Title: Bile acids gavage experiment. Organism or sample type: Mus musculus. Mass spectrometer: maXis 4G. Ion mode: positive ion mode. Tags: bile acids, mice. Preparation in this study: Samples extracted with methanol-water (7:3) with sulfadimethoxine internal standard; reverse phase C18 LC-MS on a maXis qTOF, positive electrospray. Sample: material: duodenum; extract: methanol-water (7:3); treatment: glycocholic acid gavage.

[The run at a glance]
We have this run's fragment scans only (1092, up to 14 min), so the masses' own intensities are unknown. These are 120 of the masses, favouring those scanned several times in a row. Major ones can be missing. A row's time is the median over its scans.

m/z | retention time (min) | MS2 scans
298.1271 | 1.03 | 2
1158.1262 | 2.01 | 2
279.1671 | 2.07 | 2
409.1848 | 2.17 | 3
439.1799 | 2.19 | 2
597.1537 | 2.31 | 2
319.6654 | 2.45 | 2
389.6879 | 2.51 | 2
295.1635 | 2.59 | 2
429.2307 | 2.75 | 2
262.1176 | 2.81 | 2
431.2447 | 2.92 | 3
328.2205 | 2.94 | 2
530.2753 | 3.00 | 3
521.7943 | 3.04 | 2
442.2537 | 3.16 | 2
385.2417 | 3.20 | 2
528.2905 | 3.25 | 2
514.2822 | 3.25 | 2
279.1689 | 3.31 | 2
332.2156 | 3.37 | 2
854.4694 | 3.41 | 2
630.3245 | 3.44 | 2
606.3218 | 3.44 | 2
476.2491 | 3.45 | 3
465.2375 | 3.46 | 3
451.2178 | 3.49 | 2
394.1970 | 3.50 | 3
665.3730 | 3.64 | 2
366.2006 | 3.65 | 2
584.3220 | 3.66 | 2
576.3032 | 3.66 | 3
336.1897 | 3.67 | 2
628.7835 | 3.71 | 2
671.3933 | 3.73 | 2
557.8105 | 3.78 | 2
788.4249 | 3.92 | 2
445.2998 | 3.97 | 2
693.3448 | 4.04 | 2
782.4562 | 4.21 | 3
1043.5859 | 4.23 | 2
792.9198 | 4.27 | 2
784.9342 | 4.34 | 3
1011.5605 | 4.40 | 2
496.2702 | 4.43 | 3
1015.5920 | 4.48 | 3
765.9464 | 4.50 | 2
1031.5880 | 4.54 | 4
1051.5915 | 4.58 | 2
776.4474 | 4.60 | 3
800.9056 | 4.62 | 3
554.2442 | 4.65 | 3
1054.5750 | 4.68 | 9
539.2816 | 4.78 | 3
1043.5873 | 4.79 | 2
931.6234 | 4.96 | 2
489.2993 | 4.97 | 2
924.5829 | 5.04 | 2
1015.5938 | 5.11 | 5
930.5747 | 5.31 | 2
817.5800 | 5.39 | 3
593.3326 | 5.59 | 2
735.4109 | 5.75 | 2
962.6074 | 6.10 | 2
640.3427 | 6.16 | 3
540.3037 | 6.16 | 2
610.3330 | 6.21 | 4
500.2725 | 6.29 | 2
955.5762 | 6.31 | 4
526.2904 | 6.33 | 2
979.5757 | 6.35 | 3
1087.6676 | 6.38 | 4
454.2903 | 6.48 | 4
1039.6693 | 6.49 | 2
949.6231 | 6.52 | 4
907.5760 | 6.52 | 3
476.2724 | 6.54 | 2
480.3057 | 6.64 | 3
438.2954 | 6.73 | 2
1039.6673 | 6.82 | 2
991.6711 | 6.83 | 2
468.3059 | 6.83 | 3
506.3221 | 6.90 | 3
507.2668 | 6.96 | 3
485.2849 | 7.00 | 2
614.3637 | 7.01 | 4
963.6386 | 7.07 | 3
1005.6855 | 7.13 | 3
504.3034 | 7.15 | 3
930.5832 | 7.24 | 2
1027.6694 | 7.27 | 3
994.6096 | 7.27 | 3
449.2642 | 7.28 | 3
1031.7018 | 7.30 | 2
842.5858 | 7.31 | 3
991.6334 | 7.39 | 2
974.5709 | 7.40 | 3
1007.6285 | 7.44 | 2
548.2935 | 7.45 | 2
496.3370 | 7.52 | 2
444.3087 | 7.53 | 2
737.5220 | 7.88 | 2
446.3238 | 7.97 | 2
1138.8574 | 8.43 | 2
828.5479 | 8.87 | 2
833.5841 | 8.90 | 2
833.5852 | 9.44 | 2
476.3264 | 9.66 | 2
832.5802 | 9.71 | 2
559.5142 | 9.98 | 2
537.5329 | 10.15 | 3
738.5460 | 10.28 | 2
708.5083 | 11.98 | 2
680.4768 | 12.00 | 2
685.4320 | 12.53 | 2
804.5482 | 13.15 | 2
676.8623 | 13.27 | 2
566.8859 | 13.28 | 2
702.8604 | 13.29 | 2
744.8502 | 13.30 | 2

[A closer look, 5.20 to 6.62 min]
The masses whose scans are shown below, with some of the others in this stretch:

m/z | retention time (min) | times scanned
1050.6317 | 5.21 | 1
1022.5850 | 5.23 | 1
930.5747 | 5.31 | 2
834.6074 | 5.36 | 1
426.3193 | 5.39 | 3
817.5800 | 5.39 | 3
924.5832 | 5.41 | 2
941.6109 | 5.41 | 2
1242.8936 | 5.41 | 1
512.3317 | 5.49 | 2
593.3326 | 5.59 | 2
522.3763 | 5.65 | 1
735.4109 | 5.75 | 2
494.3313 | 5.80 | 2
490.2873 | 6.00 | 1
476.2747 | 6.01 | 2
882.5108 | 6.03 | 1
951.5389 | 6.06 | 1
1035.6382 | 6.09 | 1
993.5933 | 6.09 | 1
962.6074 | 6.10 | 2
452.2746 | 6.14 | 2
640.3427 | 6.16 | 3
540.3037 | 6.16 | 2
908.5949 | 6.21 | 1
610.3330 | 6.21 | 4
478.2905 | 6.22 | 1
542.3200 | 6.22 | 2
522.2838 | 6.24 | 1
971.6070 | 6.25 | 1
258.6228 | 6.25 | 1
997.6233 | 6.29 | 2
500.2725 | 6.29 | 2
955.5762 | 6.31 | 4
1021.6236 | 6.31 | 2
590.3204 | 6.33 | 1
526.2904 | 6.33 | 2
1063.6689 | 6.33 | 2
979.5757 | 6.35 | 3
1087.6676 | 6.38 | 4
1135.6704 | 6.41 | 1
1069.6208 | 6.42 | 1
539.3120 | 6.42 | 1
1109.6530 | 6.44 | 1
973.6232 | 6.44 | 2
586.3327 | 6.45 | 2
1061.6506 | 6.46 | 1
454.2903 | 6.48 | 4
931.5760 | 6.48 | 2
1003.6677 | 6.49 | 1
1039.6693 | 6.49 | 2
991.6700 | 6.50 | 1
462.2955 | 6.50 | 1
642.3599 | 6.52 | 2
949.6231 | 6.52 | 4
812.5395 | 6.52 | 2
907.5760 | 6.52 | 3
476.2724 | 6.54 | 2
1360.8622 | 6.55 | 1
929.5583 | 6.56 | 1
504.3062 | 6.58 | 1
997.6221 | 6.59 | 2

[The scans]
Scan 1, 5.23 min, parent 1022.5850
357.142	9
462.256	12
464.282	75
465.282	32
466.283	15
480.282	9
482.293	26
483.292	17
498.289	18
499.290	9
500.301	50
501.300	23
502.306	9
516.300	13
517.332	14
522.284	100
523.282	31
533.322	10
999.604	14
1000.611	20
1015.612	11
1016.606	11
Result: Best ion formula, uncertain: C52H90N2NaO12S2+. The selected precursor is its M+1 isotope peak. (p = 0.85)

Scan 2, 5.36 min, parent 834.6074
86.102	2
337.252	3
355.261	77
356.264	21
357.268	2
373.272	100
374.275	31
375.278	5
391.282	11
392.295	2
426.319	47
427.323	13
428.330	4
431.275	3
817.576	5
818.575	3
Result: Composition C48H84NO10+; not identified further.

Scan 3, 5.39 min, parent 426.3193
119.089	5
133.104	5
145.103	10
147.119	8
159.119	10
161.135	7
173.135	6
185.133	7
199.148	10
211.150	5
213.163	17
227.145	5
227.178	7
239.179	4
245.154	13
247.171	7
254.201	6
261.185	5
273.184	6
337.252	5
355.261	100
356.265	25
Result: Composition C24H44NO5+; not identified further. A better scan would help confirm this.

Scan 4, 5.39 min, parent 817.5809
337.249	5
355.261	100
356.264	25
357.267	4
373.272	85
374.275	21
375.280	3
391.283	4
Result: Composition C48H81O10+; not identified further. A better scan would help confirm this.

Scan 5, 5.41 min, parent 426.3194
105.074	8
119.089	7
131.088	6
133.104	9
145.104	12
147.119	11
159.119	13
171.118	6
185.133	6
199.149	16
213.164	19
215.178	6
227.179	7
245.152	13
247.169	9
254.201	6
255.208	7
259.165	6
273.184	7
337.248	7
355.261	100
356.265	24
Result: Composition C24H44NO5+; not identified further. A better scan would help confirm this.

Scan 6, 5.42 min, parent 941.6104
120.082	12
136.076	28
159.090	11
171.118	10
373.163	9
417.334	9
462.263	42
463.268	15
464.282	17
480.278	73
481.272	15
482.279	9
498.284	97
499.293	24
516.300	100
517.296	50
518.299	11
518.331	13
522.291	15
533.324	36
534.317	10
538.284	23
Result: Fragments with one fitting formula: 171.118 C13H15+, 136.076 C8H10NO+. Often a marker: 136.076 (tyrosine immonium); isomers are possible.

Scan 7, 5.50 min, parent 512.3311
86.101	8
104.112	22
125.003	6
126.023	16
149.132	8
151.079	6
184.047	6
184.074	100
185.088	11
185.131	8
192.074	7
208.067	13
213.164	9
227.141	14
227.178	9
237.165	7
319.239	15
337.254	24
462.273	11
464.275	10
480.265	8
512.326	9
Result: Likely formula C24H50NO8P ([M+H]+, ion C24H51NO8P+). (p = 0.73).
Annotated peaks:
- 319.239 = C17H36O3P+ (C7H15NO5 lost)
- 237.165 = C18H21+
- 227.141 = C9H24O4P+
- 213.164 = C16H21+
- 184.074 = C5H15NO4P+
- 149.132 = C11H17+

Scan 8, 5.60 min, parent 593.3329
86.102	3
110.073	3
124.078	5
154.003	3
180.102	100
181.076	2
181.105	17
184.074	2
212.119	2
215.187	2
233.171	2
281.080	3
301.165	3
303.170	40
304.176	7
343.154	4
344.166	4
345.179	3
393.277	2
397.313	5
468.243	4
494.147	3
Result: Tentatively Urobilinogen, CCC1=C(C)C(Cc2[nH]c(Cc3[nH]c(CC4NC(=O)C(C)=C4CC)c(C)c3CCC(=O)O)c(CCC(=O)O)c2C)NC1=O (C33H44N4O6, [M+H]+). (p = 0.62). Likely class: Tetrapyrroles and derivatives.
Ranked candidates for C33H44N4O6 [M+H]+:
- Urobilinogen, CCC1=C(C)C(Cc2[nH]c(Cc3[nH]c(CC4NC(=O)C(C)=C4CC)c(C)c3CCC(=O)O)c(CCC(=O)O)c2C)NC1=O: 0.62
- CCC1=C(C)C(Cc2[nH]c(Cc3[nH]c(CC4NC(=O)C(CC)=C4C)c(C)c3CCC(=O)O)c(CCC(=O)O)c2C)NC1=O: 0.06
- other: 0.32
Annotated peaks:
- 303.170 = C17H23N2O3+
- 180.102 = C10H14NO2+

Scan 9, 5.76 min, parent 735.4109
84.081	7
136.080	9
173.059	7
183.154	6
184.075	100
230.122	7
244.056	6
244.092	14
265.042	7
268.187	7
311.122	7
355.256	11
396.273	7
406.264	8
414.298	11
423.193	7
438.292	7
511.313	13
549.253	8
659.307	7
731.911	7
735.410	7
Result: Fragments with one fitting formula: 84.081 C5H10N+.

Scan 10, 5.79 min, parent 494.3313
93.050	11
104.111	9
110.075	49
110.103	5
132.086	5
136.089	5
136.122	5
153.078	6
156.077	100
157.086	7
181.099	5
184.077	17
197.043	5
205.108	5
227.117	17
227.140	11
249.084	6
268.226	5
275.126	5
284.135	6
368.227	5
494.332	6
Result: Tentatively CCCCCCCCCCCCCC(=O)NCC(=O)NC(C)C(=O)NC(Cc1cnc[nH]1)C(=O)O or a related isomer (C25H43N5O5, [M+H]+). (p = 0.59). Likely class: Polypeptides.
Annotated peaks:
- 494.332 = C25H44N5O5+ (precursor)
- 284.135 = C11H18N5O4+
- 227.140 = C11H19N2O3+
- 227.117 = C12H13N5+•
- 184.077 = C12H10NO+
- 157.086 = C8H13O3+
- 156.077 = C6H10N3O2+

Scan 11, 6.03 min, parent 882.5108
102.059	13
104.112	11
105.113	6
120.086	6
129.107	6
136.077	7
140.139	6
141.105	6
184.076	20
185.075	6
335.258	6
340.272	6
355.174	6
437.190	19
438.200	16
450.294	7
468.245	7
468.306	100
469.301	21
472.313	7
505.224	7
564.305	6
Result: Fragments with one fitting formula: 105.113 C3H13N4+.

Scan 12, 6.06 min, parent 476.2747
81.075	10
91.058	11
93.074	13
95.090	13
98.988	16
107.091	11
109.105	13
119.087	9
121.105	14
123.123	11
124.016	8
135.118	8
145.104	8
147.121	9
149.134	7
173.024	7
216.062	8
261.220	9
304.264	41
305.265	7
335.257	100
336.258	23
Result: LPE 18:3, C23H42NO7P, [M+H]+; lysophosphatidylethanolamine by its class-specific fragments.
Annotated peaks:
- 335.257 = C21H35O3+ (C2H8NO4P lost)
- 304.264 = C20H34NO+ (C3H9O6P lost)
- 216.062 = C5H15NO6P+
- 124.016 = C2H7NO3P+

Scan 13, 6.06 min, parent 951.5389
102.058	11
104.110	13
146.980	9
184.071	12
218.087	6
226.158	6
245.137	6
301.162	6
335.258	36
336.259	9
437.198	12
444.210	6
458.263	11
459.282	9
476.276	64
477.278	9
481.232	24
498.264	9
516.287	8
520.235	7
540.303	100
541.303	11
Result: Elutes with scan 12, and the two masses fit one molecule, C23H42NO7P, as [M+H]+ there and [2M+H]+ here. The ion is then C46H85N2O14P2+.

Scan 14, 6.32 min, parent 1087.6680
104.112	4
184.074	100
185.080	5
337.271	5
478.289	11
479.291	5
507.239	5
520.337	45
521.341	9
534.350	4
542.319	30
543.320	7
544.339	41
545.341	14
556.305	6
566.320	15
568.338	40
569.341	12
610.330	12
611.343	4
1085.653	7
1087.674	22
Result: Composition C56H101N2O14P2+; not identified further. A better scan would help confirm this. Much of the strong signal is not assigned to this ion.

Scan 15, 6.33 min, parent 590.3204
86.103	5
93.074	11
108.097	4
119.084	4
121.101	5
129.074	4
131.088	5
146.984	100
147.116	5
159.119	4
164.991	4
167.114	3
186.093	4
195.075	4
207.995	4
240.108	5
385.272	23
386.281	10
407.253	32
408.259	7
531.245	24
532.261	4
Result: Tentatively the lipid LPC 22:6 (C30H50NO7P, [M+Na]+). (p = 0.63).
Annotated peaks:
- 407.253 = C18H41NaO6P+ (C12H9NO lost)
- 164.991 = C2H7NaO5P+
- 147.116 = C11H15+
- 146.984 = C4H4O4P+
- 121.101 = C9H13+

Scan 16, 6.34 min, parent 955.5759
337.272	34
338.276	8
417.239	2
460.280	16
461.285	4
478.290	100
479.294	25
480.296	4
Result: Best ion formula, uncertain: C46H89N2O14P2+. (p = 0.82).
Annotated peaks:
- 337.272 = C21H37O3+

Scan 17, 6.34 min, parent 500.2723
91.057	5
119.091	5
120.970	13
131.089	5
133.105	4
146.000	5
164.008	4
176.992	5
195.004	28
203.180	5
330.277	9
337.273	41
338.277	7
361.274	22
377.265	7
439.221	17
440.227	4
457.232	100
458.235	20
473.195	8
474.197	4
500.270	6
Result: Composition C23H44NNaO7P+; not identified further. (p = 0.99).
Annotated peaks:
- 500.270 = C23H44NNaO7P+ (precursor)
- 457.232 = C21H39NaO7P+ (C2H5N lost)
- 439.221 = C21H37NaO6P+ (C2H7NO lost)
- 377.265 = C21H38NaO4+ (C2H6NO3P lost)
- 337.273 = C21H37O3+ (C2H7NNaO4P lost)
- 330.277 = C20H37NNaO+ (C3H7O6P lost)
- 176.992 = C3H7NaO5P+
- 146.000 = C4H5NO3P+

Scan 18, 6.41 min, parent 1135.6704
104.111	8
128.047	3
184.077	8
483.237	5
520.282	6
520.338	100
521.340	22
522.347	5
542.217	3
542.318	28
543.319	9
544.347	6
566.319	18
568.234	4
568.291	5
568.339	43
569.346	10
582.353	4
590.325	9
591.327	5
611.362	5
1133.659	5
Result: Best ion formula, uncertain: C60H101N2O14P2+. A better scan would help confirm this. Much of the strong signal is not assigned to this ion.

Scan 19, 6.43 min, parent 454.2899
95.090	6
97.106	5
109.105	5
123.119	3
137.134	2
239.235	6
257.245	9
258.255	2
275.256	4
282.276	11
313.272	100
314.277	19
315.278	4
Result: LPE 16:0, C21H44NO7P, [M+H]+; lysophosphatidylethanolamine by its class-specific fragments.

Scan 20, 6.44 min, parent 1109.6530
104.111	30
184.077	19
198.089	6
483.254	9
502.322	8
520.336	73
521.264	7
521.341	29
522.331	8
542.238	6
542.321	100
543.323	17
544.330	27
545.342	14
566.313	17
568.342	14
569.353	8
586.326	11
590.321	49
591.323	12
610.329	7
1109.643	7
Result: Best ion formula, uncertain: C56H100N2NaO14P2+. A better scan would help confirm this. Much of the strong signal is not assigned to this ion.

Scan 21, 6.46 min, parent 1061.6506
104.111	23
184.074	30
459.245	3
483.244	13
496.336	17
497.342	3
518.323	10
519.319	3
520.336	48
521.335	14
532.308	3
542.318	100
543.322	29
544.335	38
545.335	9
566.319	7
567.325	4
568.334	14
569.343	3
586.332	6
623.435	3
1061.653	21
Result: Best ion formula, uncertain: C52H100N2NaO14P2+. Much of the strong signal is not assigned to this ion.

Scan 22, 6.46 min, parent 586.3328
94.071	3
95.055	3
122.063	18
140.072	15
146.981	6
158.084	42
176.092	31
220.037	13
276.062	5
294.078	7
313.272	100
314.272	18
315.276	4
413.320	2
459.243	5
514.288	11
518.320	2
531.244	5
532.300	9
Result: Best ion formula, uncertain: C26H53NO11P+. (p = 0.72).
Annotated peaks:
- 313.272 = C19H37O3+
- 276.062 = C10H15NO6P+
- 220.037 = C7H11NO5P+
- 176.092 = C7H14NO4+

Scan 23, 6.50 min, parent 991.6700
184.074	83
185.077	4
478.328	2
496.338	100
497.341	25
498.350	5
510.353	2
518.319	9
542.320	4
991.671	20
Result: Composition C48H101N2O14P2+; not identified further.

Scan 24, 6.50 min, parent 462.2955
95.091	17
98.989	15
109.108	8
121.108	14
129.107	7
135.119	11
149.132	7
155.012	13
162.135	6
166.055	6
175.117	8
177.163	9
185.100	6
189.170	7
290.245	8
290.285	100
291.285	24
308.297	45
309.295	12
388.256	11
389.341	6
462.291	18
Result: Best ion formula, uncertain: C23H45NO6P+. A better scan would help confirm this.

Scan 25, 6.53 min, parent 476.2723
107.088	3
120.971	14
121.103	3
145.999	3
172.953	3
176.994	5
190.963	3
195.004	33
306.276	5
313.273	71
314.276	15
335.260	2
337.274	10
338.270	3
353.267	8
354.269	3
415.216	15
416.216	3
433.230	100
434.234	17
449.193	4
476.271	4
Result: Elutes with scan 19, and together they fit one molecule, C21H44NO7P, as [M+H]+ there and [M+Na]+ here. The ion is then C21H44NNaO7P+.

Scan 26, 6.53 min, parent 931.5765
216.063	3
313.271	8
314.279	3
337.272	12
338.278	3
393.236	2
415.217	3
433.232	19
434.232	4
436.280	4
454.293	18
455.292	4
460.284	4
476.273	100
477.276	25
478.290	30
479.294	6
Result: Tentatively the lipid LPC 14:1 (C22H44NO7P, [2M+H]+). Another ion of the same compound would help confirm this. (p = 0.55).
Annotated peaks:
- 454.293 = C21H45NO7P+

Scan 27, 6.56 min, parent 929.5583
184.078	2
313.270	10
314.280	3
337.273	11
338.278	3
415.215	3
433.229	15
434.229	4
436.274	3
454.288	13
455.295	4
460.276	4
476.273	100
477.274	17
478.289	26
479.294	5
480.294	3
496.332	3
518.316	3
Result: Best ion formula, uncertain: C42H88N2NaO14P2+. (p = 0.60)

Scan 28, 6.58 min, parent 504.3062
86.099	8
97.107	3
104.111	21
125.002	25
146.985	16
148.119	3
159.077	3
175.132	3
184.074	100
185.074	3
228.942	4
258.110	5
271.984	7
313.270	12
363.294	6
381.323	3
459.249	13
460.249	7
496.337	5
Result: Best ion formula, uncertain: C25H47NO7P+. (p = 0.57).
Annotated peaks:
- 459.249 = C23H40O7P+ (C2H7N lost)
- 258.110 = C8H21NO6P+
- 184.074 = C5H15NO4P+
- 146.985 = C4H4O4P+

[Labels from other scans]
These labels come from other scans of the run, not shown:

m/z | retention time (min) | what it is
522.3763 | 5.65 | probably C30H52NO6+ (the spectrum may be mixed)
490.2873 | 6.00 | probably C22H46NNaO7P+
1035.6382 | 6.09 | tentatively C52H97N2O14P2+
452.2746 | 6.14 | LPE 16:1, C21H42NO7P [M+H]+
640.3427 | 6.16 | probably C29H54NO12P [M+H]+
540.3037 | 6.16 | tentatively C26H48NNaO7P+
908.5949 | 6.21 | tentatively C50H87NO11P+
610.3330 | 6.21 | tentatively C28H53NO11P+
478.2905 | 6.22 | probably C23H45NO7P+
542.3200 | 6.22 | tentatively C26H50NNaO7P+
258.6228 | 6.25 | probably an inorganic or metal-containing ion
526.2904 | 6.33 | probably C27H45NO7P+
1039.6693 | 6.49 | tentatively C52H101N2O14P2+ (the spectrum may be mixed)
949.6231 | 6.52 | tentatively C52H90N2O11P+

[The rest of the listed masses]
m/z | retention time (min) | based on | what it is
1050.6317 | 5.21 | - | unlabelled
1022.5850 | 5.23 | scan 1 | perhaps an isotope peak of C52H90N2NaO12S2+
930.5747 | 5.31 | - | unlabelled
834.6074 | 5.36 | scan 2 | probably C48H84NO10+
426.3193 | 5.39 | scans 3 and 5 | probably C24H44NO5+
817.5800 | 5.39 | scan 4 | probably C48H81O10+
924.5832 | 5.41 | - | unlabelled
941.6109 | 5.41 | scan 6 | unlabelled
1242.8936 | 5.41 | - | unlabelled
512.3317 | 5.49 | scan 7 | probably C24H50NO8P [M+H]+
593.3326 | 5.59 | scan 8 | tentatively Urobilinogen, C33H44N4O6 [M+H]+
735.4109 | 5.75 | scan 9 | unlabelled
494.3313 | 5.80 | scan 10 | tentatively CCCCCCCCCCCCCC(=O)NCC(=O)NC(C)C(=O)NC(Cc1cnc[nH]1)C(=O)O or an isomer, C25H43N5O5 [M+H]+
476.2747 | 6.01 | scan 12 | LPE 18:3, C23H42NO7P [M+H]+
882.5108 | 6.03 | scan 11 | unlabelled
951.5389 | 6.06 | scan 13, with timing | probably [2M+H]+ of the molecule that gives 476.2747 (LPE 18:3)
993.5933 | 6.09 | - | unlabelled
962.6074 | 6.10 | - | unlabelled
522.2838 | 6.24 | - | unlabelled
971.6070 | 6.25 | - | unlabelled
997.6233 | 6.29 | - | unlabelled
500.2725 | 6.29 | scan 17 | C23H44NNaO7P+
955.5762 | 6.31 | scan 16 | tentatively C46H89N2O14P2+
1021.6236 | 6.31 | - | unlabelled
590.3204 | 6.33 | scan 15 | tentatively LPC 22:6, C30H50NO7P [M+Na]+
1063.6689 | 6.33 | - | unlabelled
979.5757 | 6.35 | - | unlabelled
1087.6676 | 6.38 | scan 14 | probably C56H101N2O14P2+ (the spectrum may be mixed)
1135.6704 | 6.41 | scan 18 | tentatively C60H101N2O14P2+ (the spectrum may be mixed)
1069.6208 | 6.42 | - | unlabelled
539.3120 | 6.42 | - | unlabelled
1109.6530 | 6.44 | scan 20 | tentatively C56H100N2NaO14P2+ (the spectrum may be mixed)
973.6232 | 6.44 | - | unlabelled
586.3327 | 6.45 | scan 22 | tentatively C26H53NO11P+
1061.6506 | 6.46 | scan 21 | tentatively C52H100N2NaO14P2+ (the spectrum may be mixed)
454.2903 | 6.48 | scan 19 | LPE 16:0, C21H44NO7P [M+H]+
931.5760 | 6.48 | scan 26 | tentatively LPC 14:1, C22H44NO7P [2M+H]+
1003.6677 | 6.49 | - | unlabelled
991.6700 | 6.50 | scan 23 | probably C48H101N2O14P2+
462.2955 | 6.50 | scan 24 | tentatively C23H45NO6P+
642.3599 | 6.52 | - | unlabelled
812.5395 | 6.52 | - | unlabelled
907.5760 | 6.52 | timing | probably [2M+H]+ of the molecule that gives 454.2903 (LPE 16:0)
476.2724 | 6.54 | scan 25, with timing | probably [M+Na]+ of the molecule that gives 454.2903 (LPE 16:0)
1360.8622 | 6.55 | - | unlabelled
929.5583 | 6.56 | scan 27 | tentatively C42H88N2NaO14P2+
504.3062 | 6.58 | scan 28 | tentatively C25H47NO7P+
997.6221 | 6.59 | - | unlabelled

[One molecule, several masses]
- At 6.01 min, 2 masses probably come from one molecule, LPE 18:3 (C23H42NO7P): 476.2747 [M+H]+ and 951.5389 [2M+H]+.
- At 6.48 min, 3 masses probably come from one molecule, LPE 16:0 (C21H44NO7P): 454.2903 [M+H]+, 476.2724 [M+Na]+ and 907.5760 [2M+H]+.